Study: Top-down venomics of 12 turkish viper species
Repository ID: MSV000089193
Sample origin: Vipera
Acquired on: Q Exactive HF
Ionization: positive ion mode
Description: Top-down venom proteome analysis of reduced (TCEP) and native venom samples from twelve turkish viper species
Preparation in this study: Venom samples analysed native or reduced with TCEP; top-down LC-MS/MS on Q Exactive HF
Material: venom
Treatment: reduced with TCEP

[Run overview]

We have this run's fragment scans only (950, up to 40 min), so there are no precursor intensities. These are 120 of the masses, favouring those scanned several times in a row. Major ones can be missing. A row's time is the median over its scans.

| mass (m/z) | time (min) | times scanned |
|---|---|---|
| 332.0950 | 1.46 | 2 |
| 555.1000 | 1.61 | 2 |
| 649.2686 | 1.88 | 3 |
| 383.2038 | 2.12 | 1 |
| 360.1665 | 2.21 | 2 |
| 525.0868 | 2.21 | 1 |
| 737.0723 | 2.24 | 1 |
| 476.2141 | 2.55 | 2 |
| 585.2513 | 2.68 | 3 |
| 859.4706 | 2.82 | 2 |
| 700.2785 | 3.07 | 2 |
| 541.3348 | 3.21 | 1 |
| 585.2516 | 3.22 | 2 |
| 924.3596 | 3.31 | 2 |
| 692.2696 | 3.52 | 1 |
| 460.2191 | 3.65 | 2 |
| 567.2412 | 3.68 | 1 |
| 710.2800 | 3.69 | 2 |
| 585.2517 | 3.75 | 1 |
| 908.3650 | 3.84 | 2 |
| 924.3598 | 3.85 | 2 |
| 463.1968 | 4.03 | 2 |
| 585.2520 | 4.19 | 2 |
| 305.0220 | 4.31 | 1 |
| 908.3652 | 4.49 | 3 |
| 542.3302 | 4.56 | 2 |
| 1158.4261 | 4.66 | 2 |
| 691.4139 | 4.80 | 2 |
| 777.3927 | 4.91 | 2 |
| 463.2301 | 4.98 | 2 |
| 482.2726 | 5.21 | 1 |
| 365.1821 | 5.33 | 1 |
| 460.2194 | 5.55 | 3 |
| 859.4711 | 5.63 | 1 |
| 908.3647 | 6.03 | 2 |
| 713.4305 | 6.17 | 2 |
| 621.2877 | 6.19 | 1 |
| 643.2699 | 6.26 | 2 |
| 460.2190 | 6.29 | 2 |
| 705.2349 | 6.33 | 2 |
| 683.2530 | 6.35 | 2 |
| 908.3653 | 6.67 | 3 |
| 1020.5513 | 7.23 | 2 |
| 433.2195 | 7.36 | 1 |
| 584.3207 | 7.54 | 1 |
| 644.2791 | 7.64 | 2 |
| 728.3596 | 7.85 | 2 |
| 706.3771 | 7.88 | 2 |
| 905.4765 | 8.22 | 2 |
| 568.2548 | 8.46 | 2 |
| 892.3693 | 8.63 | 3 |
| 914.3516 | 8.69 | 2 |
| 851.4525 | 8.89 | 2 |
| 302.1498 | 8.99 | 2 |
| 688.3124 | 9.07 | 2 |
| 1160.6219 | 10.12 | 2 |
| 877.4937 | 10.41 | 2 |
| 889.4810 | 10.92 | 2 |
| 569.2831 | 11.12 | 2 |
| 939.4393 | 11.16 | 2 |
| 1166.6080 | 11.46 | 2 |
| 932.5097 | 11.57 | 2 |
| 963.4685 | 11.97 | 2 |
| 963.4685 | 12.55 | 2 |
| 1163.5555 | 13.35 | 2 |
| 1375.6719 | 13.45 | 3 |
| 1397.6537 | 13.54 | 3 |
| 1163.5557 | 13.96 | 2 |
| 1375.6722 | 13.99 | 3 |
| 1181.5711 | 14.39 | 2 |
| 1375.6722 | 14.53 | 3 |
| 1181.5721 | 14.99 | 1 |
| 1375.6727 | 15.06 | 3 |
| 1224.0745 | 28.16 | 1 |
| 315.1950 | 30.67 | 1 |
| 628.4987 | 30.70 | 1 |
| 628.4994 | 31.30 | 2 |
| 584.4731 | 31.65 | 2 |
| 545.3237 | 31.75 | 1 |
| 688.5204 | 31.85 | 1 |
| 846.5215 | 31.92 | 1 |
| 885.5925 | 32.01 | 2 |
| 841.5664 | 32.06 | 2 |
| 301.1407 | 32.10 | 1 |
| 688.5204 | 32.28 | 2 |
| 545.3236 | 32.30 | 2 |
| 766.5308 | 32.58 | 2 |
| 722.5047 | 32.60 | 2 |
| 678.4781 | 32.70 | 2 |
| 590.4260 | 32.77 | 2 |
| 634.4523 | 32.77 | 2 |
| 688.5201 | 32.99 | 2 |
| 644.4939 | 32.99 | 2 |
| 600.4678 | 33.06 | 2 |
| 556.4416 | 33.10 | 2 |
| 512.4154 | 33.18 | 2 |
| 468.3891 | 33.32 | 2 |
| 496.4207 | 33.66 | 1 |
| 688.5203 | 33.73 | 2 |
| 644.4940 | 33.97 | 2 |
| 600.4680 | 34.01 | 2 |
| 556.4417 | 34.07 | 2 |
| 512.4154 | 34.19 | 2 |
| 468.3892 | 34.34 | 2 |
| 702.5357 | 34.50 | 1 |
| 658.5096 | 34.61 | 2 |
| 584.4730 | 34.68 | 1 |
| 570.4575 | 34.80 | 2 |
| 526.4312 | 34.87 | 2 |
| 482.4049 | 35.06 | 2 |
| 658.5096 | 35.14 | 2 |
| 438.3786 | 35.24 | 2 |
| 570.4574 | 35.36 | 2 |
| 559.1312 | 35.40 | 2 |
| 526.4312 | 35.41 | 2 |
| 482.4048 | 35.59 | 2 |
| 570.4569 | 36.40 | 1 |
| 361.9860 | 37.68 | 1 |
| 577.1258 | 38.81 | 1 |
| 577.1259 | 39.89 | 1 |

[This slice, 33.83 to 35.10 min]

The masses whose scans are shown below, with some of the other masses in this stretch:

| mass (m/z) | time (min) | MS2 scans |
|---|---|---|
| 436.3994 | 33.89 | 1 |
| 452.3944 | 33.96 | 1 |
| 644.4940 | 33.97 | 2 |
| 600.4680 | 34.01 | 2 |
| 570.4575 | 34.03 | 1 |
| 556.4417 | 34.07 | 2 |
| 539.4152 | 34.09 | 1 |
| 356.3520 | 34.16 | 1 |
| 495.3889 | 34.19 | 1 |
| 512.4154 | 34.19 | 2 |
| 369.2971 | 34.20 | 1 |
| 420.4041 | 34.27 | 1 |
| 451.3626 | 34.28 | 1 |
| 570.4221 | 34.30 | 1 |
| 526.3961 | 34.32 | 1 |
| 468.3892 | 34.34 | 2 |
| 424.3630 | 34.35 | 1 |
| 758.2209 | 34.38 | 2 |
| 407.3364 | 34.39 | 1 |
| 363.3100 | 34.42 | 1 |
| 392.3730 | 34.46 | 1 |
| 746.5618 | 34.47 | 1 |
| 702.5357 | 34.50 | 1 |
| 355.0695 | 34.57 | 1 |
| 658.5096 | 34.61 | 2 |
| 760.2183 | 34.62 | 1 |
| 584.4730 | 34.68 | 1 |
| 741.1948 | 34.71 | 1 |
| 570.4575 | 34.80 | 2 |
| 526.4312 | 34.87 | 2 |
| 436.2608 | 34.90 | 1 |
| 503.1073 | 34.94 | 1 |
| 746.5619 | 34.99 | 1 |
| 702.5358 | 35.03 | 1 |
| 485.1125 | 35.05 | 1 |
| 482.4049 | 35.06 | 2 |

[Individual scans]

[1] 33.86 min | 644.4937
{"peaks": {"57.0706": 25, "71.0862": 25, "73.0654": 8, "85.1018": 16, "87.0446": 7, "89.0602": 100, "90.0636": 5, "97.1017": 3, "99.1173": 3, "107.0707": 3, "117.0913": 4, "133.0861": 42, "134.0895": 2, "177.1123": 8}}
[M+NH4]+ of C32H66O11; a weak lead is CCCCCCCCCCCCOCCOCCOCCOCCOCCOCCOCCOCCOCCOCCO or something close to it. Confidence 0.53. Class: Organooxygen compounds.
Assigned peaks: 177.1123 C8H17O4+ | 133.0861 C6H13O3+ | 117.0913 C6H13O2+ | 89.0602 C4H9O2+ | 87.0446 C4H7O2+ | 85.1018 C6H13+ | 73.0654 C4H9O+ | 71.0862 C5H11+ | 57.0706 C4H9+
Ranked candidates for C32H66O11 [M+NH4]+: CCCCCCCCCCCCOCCOCCOCCOCCOCCOCCOCCOCCOCCOCCO, p=33% | something else, p=67%

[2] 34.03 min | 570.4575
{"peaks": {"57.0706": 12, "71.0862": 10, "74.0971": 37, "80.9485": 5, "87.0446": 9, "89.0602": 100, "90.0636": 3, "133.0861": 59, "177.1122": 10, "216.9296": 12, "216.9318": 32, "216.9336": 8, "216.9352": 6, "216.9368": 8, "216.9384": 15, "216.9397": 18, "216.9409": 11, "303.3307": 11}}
Best ion formula, uncertain: C29H64NO9+. Confidence 0.83. Class: Organooxygen compounds.
Assigned peaks: 177.1122 C8H17O4+ | 133.0861 C6H13O3+ | 89.0602 C4H9O2+ | 87.0446 C4H7O2+ | 71.0862 C5H11+ | 57.0706 C4H9+

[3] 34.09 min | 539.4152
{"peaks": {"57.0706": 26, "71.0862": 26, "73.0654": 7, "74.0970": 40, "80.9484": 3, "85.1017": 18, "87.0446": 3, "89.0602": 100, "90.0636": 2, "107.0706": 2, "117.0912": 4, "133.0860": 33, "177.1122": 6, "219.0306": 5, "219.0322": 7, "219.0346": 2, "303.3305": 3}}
[M+H]+ of C28H58O9; a weak lead is Octaethylene glycol monododecyl ether, CCCCCCCCCCCCOCCOCCOCCOCCOCCOCCOCCOCCO or something close to it. Confidence 0.70. Class: Organooxygen compounds.
Assigned peaks: 177.1122 C8H17O4+ | 133.0860 C6H13O3+ | 89.0602 C4H9O2+ | 85.1017 C6H13+ | 73.0654 C4H9O+ | 71.0862 C5H11+ | 57.0706 C4H9+

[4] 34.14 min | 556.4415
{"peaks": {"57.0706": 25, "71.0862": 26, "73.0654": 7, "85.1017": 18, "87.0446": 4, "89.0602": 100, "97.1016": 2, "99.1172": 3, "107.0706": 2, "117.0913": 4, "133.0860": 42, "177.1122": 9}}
Elutes with scan 3, and together they fit one molecule, C28H58O9, as [M+H]+ there and [M+NH4]+ here. Likely Octaethylene glycol monododecyl ether, CCCCCCCCCCCCOCCOCCOCCOCCOCCOCCOCCOCCO or a close isomer (C28H58O9, [M+NH4]+). Confidence 0.74. Class: Organooxygen compounds.
Assigned peaks: 177.1122 C8H17O4+ | 133.0860 C6H13O3+ | 89.0602 C4H9O2+ | 87.0446 C4H7O2+ | 85.1017 C6H13+ | 73.0654 C4H9O+ | 71.0862 C5H11+ | 57.0706 C4H9+

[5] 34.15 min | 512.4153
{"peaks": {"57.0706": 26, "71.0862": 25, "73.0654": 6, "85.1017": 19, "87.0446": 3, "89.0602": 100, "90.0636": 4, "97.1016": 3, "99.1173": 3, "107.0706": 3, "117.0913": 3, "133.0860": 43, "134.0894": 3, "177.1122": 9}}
[M+NH4]+ of C26H54O8; a weak lead is Dodecylheptaglycol, CCCCCCCCCCCCOCCOCCOCCOCCOCCOCCOCCO or something close to it. Confidence 0.54. Class: Organooxygen compounds.
Assigned peaks: 177.1122 C8H17O4+ | 133.0860 C6H13O3+ | 89.0602 C4H9O2+ | 85.1017 C6H13+ | 73.0654 C4H9O+ | 71.0862 C5H11+ | 57.0706 C4H9+

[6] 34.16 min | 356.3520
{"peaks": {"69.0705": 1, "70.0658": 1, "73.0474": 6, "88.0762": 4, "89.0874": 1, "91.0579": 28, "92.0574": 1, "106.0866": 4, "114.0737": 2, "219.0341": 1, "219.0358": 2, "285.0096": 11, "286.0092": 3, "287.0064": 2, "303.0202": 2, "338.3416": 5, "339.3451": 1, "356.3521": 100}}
Best ion formula, uncertain: C22H46NO2+.

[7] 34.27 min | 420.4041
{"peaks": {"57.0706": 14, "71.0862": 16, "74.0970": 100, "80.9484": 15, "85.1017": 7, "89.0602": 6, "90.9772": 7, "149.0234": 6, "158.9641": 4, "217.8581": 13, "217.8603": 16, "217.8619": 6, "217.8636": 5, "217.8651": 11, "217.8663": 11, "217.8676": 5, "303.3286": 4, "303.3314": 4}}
Low-mass fragments fit 89.0602 C4H9O2+, 85.1017 C6H13+, 74.0970 C4H12N+, 71.0862 C5H11+, 57.0706 C4H9+.

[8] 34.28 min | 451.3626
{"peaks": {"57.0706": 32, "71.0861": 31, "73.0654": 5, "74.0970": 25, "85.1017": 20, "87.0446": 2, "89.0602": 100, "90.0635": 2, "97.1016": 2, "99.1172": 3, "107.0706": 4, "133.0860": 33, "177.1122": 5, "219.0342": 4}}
[M+H]+ of C24H50O7; a weak lead is Hexaethylene glycol monododecyl ether, CCCCCCCCCCCCOCCOCCOCCOCCOCCOCCO or something close to it. Confidence 0.55. Class: Organooxygen compounds.
Assigned peaks: 107.0706 C4H11O3+ | 85.1017 C6H13+ | 73.0654 C4H9O+ | 71.0861 C5H11+ | 57.0706 C4H9+

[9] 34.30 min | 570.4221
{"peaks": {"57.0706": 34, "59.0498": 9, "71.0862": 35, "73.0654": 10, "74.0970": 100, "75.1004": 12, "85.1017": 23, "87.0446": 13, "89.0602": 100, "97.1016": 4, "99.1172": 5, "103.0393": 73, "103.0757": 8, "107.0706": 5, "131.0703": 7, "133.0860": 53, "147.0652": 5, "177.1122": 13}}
Ion formula C28H60NO10+; adduct and structure open. Confidence 1.00. Class: Carboxylic acids and derivatives.
Assigned peaks: 177.1122 C8H17O4+ | 147.0652 C6H11O4+ | 133.0860 C6H13O3+ | 131.0703 C6H11O3+ | 107.0706 C4H11O3+ | 103.0757 C5H11O2+ | 103.0393 C4H7O3+ | 99.1172 C7H15+ | 97.1016 C7H13+ | 89.0602 C4H9O2+ | 87.0446 C4H7O2+ | 85.1017 C6H13+ | 73.0654 C4H9O+ | 71.0862 C5H11+ | 59.0498 C3H7O+ | 57.0706 C4H9+

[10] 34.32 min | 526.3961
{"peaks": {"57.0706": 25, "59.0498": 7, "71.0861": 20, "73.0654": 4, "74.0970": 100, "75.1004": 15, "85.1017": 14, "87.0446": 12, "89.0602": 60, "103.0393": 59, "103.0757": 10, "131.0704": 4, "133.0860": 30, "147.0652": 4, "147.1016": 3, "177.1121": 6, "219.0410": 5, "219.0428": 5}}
Ion formula C26H56NO9+; adduct and structure open. Confidence 0.96. Class: Carboxylic acids and derivatives.
Assigned peaks: 177.1121 C8H17O4+ | 133.0860 C6H13O3+ | 103.0757 C5H11O2+ | 103.0393 C4H7O3+ | 89.0602 C4H9O2+ | 87.0446 C4H7O2+ | 85.1017 C6H13+ | 73.0654 C4H9O+ | 71.0861 C5H11+ | 59.0498 C3H7O+ | 57.0706 C4H9+

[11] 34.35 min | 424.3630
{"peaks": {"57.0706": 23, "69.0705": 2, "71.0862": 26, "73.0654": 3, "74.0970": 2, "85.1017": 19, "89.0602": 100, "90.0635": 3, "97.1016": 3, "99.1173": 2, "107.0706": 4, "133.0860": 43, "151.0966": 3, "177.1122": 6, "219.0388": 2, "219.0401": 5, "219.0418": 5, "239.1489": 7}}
[M+NH4]+ of C22H46O6; a weak lead is Laureth-5, CCCCCCCCCCCCOCCOCCOCCOCCOCCO or something close to it. Confidence 0.69. Class: Organooxygen compounds.
Assigned peaks: 239.1489 C10H23O6+ loss of C12H27N | 85.1017 C6H13+ | 71.0862 C5H11+ | 57.0706 C4H9+

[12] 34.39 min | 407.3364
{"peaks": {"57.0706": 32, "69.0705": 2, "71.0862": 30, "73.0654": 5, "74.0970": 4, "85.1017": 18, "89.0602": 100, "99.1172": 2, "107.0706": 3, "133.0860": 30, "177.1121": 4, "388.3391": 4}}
Comes out with scan 11, and together they fit one molecule, C22H46O6, as [M+NH4]+ there and [M+H]+ here. [M+H]+, C22H46O6, O(CCOCCOCCO)CCOCCOCCCCCCCCCCCC, Laureth-5 [level 2] Branching and double-bond position are not determined by this spectrum. Class: Organic oxygen compounds > Organooxygen compounds.
Assigned peaks: 99.1172 C7H15+ | 85.1017 C6H13+ | 73.0654 C4H9O+ | 71.0862 C5H11+ | 69.0705 C5H9+ | 57.0706 C4H9+

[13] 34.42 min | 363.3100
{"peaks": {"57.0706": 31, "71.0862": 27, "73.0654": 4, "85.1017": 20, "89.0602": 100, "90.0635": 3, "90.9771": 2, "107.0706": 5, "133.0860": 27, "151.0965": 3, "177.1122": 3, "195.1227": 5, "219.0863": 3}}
Formula C20H42O5, ion [M+H]+. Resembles 3,6,9,12-Tetraoxatetracosan-1-ol (CCCCCCCCCCCCOCCOCCOCCOCCO) but not peak for peak; possibly an isomer. Chain, branch and double-bond positions are not determined.
Assigned peaks: 195.1227 C8H19O5+ loss of C12H24 | 151.0965 C6H15O4+ | 107.0706 C4H11O3+ | 85.1017 C6H13+ | 73.0654 C4H9O+ | 71.0862 C5H11+ | 57.0706 C4H9+

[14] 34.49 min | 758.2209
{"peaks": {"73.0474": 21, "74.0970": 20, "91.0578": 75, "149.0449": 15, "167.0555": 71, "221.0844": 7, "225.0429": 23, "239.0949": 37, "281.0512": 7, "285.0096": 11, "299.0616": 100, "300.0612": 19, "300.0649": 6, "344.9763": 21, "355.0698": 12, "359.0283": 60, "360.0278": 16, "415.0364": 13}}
Likely siloxane background ion. Confidence 0.95.

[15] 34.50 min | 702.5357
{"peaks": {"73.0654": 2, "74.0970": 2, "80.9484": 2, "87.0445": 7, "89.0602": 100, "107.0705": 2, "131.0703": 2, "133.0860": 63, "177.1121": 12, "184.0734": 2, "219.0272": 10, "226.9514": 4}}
Best ion formula, uncertain: C35H76NO12+. Confidence 0.58.
Assigned peaks: 177.1121 C8H17O4+ | 133.0860 C6H13O3+ | 89.0602 C4H9O2+ | 87.0445 C4H7O2+
Ranked candidates for C35H72O12 [M+NH4]+: CCCCCCCCCCCCCOCCOCCOCCOCCOCCOCCOCCOCCOCCOCCOCCO, p=41% | something else, p=59%

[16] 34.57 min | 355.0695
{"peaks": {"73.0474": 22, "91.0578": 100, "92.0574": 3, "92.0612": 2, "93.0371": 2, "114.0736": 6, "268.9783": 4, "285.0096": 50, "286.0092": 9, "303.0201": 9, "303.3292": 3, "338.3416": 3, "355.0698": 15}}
Likely siloxane background ion. Confidence 0.95.

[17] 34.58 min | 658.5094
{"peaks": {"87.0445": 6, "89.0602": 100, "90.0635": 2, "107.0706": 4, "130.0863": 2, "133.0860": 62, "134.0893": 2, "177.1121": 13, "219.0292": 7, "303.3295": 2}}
Likely formula C33H68O11 ([M+NH4]+, ion C33H72NO11+). Confidence 0.77. Class: Organooxygen compounds.
Assigned peaks: 177.1121 C8H17O4+ | 133.0860 C6H13O3+ | 89.0602 C4H9O2+ | 87.0445 C4H7O2+
Ranked candidates for C33H68O11 [M+NH4]+: C13-Alcohol-10-ethoxylate, CCCCCCCCCCCCCOCCOCCOCCOCCOCCOCCOCCOCCOCCOCCO, p=23% | CCCCCCCCCCCC(C)OCCOCCOCCOCCOCCOCCOCCOCCOCCOCCO, p=20% | CC(C)CCCCCCCCCCOCCOCCOCCOCCOCCOCCOCCOCCOCCOCCO, p=5% | something else, p=52%

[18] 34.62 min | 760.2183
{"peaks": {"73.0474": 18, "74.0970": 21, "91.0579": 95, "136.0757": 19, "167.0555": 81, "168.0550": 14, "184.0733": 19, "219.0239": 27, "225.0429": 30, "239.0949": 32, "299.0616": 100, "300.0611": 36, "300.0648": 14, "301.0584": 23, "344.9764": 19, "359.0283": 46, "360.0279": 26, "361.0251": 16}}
Likely siloxane background ion. Confidence 0.95.

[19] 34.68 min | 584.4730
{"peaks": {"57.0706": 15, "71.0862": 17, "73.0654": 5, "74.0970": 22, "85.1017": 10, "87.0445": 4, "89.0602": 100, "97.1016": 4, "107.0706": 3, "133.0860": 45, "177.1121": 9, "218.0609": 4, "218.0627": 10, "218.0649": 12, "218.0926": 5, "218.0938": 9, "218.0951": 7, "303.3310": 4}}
Ion formula C30H66NO9+; adduct and structure open. Confidence 1.00. Class: Organooxygen compounds.
Assigned peaks: 177.1121 C8H17O4+ | 133.0860 C6H13O3+ | 89.0602 C4H9O2+ | 85.1017 C6H13+ | 73.0654 C4H9O+ | 71.0862 C5H11+ | 57.0706 C4H9+

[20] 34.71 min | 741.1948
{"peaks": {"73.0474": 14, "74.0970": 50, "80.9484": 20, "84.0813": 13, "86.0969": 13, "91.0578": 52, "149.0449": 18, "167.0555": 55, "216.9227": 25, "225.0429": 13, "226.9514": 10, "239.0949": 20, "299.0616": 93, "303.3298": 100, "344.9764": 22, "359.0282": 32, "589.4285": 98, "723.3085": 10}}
Likely siloxane background ion. Confidence 0.95.

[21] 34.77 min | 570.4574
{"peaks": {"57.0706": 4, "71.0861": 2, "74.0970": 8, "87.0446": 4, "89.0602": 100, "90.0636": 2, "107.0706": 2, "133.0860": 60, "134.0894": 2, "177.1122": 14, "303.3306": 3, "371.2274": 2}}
Likely formula C29H60O9 ([M+NH4]+, ion C29H64NO9+). Confidence 0.95. Class: Organooxygen compounds.
Assigned peaks: 177.1122 C8H17O4+ | 133.0860 C6H13O3+ | 89.0602 C4H9O2+ | 87.0446 C4H7O2+ | 57.0706 C4H9+
Ranked candidates for C29H60O9 [M+NH4]+: CCCCCCCCCCCC(C)OCCOCCOCCOCCOCCOCCOCCOCCO, p=26% | CCCCCCCCCCCCCOCCOCCOCCOCCOCCOCCOCCOCCO, p=14% | CCCCCCCCCCC(CC)OCCOCCOCCOCCOCCOCCOCCOCCO (in silico), p=4% | CCCCCCC(CCCCCC)OCCOCCOCCOCCOCCOCCOCCOCCO (in silico), p=3% | something else, p=53%

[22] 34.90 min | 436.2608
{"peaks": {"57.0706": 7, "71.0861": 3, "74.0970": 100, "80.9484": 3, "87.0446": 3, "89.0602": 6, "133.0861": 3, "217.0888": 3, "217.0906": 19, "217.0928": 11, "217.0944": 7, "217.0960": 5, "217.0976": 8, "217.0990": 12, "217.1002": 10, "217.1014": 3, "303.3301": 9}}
Low-mass fragments fit 89.0602 C4H9O2+, 74.0970 C4H12N+, 57.0706 C4H9+.

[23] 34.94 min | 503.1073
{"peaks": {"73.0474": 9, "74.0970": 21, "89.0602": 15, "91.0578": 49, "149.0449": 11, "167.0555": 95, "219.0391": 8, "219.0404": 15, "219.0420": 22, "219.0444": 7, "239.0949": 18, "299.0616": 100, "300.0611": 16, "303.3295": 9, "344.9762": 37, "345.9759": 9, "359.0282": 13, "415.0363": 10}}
Likely siloxane background ion. Confidence 0.95.

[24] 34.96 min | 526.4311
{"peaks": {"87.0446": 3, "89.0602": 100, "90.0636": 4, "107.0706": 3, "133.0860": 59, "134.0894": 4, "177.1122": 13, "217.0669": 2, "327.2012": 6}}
Likely formula C27H56O8 ([M+NH4]+, ion C27H60NO8+). Confidence 0.97. Class: Organooxygen compounds.
Assigned peaks: 327.2012 C14H31O8+ loss of C13H29N
Ranked candidates for C27H56O8 [M+NH4]+: CCCCCCCCCCCCCOCCOCCOCCOCCOCCOCCOCCO, p=19% | CCCCCCCCCCCC(C)OCCOCCOCCOCCOCCOCCOCCO (in silico), p=10% | something else, p=71%

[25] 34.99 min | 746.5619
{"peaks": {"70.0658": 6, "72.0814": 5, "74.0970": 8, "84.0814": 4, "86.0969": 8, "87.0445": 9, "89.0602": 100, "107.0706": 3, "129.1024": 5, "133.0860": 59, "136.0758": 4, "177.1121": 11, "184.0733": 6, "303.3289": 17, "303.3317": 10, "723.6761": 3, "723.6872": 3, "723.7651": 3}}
Likely formula C37H76O13 ([M+NH4]+, ion C37H80NO13+). Confidence 0.83. Class: Organooxygen compounds.
Assigned peaks: 177.1121 C8H17O4+ | 133.0860 C6H13O3+ | 89.0602 C4H9O2+ | 87.0445 C4H7O2+
Ranked candidates for C37H76O13 [M+NH4]+: CCCCCCCCCCCCCOCCOCCOCCOCCOCCOCCOCCOCCOCCOCCOCCOCCO, p=46% | CC(C)CCCCCCCCCCOCCOCCOCCOCCOCCOCCOCCOCCOCCOCCOCCOCCO, p=4% | something else, p=50%

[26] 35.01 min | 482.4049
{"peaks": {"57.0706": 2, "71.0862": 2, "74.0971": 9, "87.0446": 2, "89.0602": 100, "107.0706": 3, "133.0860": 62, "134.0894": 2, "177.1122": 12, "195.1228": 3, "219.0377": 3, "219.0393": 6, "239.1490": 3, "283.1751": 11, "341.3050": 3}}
Likely formula C25H52O7 ([M+NH4]+, ion C25H56NO7+). Confidence 0.92. Class: Organooxygen compounds.
Assigned peaks: 283.1751 C12H27O7+ loss of C13H29N
Ranked candidates for C25H52O7 [M+NH4]+: CCCCCCCCCCCCCOCCOCCOCCOCCOCCOCCO, p=21% | CCCCCCCCCCCC(C)OCCOCCOCCOCCOCCOCCO (in silico), p=12% | CC(C)CCCCCCCCCCOCCOCCOCCOCCOCCOCCO, p=3% | something else, p=64%

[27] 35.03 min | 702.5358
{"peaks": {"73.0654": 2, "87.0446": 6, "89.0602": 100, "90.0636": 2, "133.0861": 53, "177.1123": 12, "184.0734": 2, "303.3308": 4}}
Likely formula C35H72O12 ([M+NH4]+, ion C35H76NO12+). Confidence 0.92. Class: Organooxygen compounds.
Assigned peaks: 177.1123 C8H17O4+ | 133.0861 C6H13O3+ | 89.0602 C4H9O2+ | 87.0446 C4H7O2+

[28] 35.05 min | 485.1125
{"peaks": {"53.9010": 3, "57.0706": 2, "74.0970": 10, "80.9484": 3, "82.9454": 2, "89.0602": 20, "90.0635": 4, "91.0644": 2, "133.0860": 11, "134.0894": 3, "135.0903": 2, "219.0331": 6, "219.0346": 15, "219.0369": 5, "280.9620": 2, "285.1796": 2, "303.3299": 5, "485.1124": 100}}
Low-mass fragments fit 89.0602 C4H9O2+, 74.0970 C4H12N+, 57.0706 C4H9+. Possible markers: 89.0602 (polyethylene glycol unit).

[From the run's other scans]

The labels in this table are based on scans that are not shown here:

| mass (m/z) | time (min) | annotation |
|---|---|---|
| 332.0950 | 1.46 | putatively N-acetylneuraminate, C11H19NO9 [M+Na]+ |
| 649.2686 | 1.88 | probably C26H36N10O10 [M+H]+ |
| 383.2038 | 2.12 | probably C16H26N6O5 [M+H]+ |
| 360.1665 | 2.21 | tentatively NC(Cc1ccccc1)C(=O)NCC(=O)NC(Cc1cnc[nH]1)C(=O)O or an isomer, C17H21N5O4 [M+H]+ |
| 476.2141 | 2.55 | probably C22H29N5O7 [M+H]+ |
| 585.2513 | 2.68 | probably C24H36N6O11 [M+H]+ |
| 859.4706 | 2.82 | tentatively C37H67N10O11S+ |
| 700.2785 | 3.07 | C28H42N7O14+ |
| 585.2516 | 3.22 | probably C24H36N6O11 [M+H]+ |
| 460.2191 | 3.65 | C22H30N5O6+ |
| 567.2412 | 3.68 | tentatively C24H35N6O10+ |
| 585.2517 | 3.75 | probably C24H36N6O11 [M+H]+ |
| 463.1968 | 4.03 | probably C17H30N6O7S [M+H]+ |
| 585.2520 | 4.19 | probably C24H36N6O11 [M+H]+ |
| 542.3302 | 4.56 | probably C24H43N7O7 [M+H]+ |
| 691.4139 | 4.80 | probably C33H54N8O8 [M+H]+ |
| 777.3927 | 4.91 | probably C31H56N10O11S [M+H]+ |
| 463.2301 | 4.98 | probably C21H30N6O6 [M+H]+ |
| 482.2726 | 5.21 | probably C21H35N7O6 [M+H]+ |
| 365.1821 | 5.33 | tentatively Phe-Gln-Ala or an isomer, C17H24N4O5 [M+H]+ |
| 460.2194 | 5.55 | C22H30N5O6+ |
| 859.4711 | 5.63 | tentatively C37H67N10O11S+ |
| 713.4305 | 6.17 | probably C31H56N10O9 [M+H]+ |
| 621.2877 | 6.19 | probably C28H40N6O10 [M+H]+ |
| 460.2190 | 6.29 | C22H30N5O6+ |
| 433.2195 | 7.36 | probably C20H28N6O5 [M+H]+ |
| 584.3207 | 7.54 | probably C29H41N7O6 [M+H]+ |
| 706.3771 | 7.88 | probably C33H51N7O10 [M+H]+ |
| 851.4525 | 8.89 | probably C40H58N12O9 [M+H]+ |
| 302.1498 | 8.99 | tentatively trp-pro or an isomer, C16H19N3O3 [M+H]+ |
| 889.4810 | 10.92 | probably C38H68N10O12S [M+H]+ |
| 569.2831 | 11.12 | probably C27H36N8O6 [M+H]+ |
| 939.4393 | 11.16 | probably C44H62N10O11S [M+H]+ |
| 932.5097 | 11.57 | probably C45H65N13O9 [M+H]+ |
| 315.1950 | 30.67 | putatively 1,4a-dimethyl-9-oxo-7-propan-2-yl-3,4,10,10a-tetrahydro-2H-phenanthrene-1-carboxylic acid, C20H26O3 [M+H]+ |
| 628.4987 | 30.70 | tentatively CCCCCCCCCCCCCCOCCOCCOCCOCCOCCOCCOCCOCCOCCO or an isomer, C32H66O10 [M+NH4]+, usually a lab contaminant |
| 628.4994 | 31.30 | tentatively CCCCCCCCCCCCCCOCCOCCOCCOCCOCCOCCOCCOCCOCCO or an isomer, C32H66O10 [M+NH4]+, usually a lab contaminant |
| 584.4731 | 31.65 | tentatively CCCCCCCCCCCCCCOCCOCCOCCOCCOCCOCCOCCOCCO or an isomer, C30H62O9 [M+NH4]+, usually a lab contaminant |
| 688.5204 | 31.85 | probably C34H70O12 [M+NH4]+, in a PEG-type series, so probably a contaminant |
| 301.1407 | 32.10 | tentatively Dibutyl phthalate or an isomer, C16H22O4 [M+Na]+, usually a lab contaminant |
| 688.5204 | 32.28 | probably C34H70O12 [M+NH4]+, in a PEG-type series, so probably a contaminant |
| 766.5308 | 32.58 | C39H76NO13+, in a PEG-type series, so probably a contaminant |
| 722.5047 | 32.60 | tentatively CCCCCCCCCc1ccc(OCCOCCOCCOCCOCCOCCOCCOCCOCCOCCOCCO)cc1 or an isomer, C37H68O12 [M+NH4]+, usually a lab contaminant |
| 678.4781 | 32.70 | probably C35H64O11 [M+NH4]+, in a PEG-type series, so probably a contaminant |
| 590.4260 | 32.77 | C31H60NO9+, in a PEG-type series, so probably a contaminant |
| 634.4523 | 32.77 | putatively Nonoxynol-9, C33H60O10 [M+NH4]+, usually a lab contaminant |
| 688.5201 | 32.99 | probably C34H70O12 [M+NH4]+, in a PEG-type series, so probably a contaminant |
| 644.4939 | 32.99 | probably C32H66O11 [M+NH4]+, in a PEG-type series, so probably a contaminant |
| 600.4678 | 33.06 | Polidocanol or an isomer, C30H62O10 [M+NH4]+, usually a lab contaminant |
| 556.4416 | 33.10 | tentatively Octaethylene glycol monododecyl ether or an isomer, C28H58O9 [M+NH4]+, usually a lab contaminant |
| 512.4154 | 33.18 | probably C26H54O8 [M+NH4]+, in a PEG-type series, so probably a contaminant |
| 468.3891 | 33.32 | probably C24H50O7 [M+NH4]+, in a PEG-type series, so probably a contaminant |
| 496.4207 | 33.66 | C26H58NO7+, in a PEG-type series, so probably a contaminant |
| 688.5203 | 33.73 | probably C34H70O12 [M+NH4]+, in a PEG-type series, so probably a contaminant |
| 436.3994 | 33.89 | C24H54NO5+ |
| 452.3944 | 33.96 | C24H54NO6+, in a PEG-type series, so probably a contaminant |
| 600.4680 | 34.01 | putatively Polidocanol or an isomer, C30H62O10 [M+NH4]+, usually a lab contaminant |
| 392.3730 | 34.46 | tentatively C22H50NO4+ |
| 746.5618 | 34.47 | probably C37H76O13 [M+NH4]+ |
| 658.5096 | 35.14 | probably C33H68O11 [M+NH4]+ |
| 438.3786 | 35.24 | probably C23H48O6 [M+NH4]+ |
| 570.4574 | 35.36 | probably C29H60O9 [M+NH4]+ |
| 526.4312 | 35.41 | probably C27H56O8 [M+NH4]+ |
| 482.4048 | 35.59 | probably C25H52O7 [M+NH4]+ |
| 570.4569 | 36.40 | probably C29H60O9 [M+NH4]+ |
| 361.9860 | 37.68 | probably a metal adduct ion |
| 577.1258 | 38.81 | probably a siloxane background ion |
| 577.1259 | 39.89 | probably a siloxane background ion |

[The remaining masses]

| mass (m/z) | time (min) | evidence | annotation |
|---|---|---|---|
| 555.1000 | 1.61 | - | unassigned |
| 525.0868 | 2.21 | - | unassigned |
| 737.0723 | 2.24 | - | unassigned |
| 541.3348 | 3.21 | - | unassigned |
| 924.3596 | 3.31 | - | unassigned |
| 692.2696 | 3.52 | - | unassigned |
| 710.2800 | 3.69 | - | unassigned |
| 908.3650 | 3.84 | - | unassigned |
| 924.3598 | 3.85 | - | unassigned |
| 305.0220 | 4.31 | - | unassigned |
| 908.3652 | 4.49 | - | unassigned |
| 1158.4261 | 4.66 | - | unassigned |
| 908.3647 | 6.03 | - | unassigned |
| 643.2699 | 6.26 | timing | probably [M+Na]+ of the molecule that gives 621.2877 (C28H40N6O10) |
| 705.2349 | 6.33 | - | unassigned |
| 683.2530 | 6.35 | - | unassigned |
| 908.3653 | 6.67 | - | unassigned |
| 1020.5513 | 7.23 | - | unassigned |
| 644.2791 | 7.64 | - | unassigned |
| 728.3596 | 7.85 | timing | probably [M+Na]+ of the molecule that gives 706.3771 (C33H51N7O10) |
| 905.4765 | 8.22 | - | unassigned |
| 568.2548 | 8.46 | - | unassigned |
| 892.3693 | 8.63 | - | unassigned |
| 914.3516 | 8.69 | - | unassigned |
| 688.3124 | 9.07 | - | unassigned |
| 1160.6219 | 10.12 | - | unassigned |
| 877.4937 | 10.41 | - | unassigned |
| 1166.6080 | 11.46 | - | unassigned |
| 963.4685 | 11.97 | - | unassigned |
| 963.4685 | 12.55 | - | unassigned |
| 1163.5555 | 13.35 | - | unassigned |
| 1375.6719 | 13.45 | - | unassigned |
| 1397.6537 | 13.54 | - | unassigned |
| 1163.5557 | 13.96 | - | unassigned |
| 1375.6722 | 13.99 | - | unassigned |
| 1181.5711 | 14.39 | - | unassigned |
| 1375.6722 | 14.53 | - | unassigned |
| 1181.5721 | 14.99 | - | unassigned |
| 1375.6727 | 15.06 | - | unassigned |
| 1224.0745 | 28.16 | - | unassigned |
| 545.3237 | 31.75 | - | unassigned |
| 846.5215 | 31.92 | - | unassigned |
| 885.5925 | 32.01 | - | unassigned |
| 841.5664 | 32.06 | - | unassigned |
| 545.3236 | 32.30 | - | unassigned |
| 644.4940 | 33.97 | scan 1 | tentatively CCCCCCCCCCCCOCCOCCOCCOCCOCCOCCOCCOCCOCCOCCO or an isomer, C32H66O11 [M+NH4]+, usually a lab contaminant |
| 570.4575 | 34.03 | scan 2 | tentatively C29H64NO9+ |
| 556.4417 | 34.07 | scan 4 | likely Octaethylene glycol monododecyl ether or an isomer, C28H58O9 [M+NH4]+, usually a lab contaminant |
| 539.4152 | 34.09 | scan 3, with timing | probably [M+H]+ of the molecule that gives 556.4417 (likely Octaethylene glycol monododecyl ether or an isomer), usually a lab contaminant |
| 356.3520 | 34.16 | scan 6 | tentatively C22H46NO2+ |
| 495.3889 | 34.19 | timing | probably [M+H]+ of the molecule that gives 512.4154 (tentatively Dodecylheptaglycol or an isomer), usually a lab contaminant |
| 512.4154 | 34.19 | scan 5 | tentatively Dodecylheptaglycol or an isomer, C26H54O8 [M+NH4]+, usually a lab contaminant |
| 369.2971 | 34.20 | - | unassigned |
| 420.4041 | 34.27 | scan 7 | unassigned |
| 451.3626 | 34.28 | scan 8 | tentatively Hexaethylene glycol monododecyl ether or an isomer, C24H50O7 [M+H]+, usually a lab contaminant |
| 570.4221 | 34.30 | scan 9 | C28H60NO10+ |
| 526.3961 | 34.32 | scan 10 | C26H56NO9+ |
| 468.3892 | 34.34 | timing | probably [M+NH4]+ of the molecule that gives 451.3626 (tentatively Hexaethylene glycol monododecyl ether or an isomer), usually a lab contaminant |
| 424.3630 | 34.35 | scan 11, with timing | probably [M+NH4]+ of the molecule that gives 407.3364 (putatively Laureth-5 or an isomer), usually a lab contaminant |
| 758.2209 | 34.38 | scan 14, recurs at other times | probably a siloxane background ion (perhaps background, or a peak's tail) |
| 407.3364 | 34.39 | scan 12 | putatively Laureth-5 or an isomer, C22H46O6 [M+H]+, usually a lab contaminant |
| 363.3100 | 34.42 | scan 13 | tentatively 3,6,9,12-Tetraoxatetracosan-1-ol or an isomer, C20H42O5 [M+H]+, usually a lab contaminant |
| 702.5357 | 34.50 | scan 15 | tentatively C35H76NO12+ |
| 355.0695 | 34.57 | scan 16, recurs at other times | probably a siloxane background ion (perhaps background, or a peak's tail) |
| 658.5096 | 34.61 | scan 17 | probably C33H68O11 [M+NH4]+ |
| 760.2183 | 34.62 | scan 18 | probably a siloxane background ion |
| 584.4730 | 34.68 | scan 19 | C30H66NO9+, in a PEG-type series, so probably a contaminant |
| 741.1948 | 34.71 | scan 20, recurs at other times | probably a siloxane background ion (perhaps background, or a peak's tail) |
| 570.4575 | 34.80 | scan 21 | probably C29H60O9 [M+NH4]+ |
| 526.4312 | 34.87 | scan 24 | probably C27H56O8 [M+NH4]+ |
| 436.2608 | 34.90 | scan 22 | unassigned |
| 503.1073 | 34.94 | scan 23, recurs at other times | probably a siloxane background ion (perhaps background, or a peak's tail) |
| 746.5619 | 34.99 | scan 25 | probably C37H76O13 [M+NH4]+ |
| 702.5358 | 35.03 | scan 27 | probably C35H72O12 [M+NH4]+ |
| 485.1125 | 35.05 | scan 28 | unassigned |
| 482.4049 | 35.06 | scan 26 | probably C25H52O7 [M+NH4]+ |
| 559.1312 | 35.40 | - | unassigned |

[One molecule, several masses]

- At 6.19 min, 2 masses probably come from one molecule, C28H40N6O10: 621.2877 [M+H]+ and 643.2699 [M+Na]+.
- At 7.88 min, 2 masses probably come from one molecule, C33H51N7O10: 706.3771 [M+H]+ and 728.3596 [M+Na]+.
- At 34.07 min, 2 masses probably come from one molecule, likely Octaethylene glycol monododecyl ether or an isomer (C28H58O9), usually a lab contaminant: 556.4417 [M+NH4]+ and 539.4152 [M+H]+.
- At 34.19 min, 2 masses probably come from one molecule, tentatively Dodecylheptaglycol or an isomer (C26H54O8), usually a lab contaminant: 512.4154 [M+NH4]+ and 495.3889 [M+H]+.
- At 34.28 min, 2 masses probably come from one molecule, tentatively Hexaethylene glycol monododecyl ether or an isomer (C24H50O7), usually a lab contaminant: 451.3626 [M+H]+ and 468.3892 [M+NH4]+.
- At 34.39 min, 2 masses probably come from one molecule, putatively Laureth-5 or an isomer (C22H46O6), usually a lab contaminant: 407.3364 [M+H]+ and 424.3630 [M+NH4]+.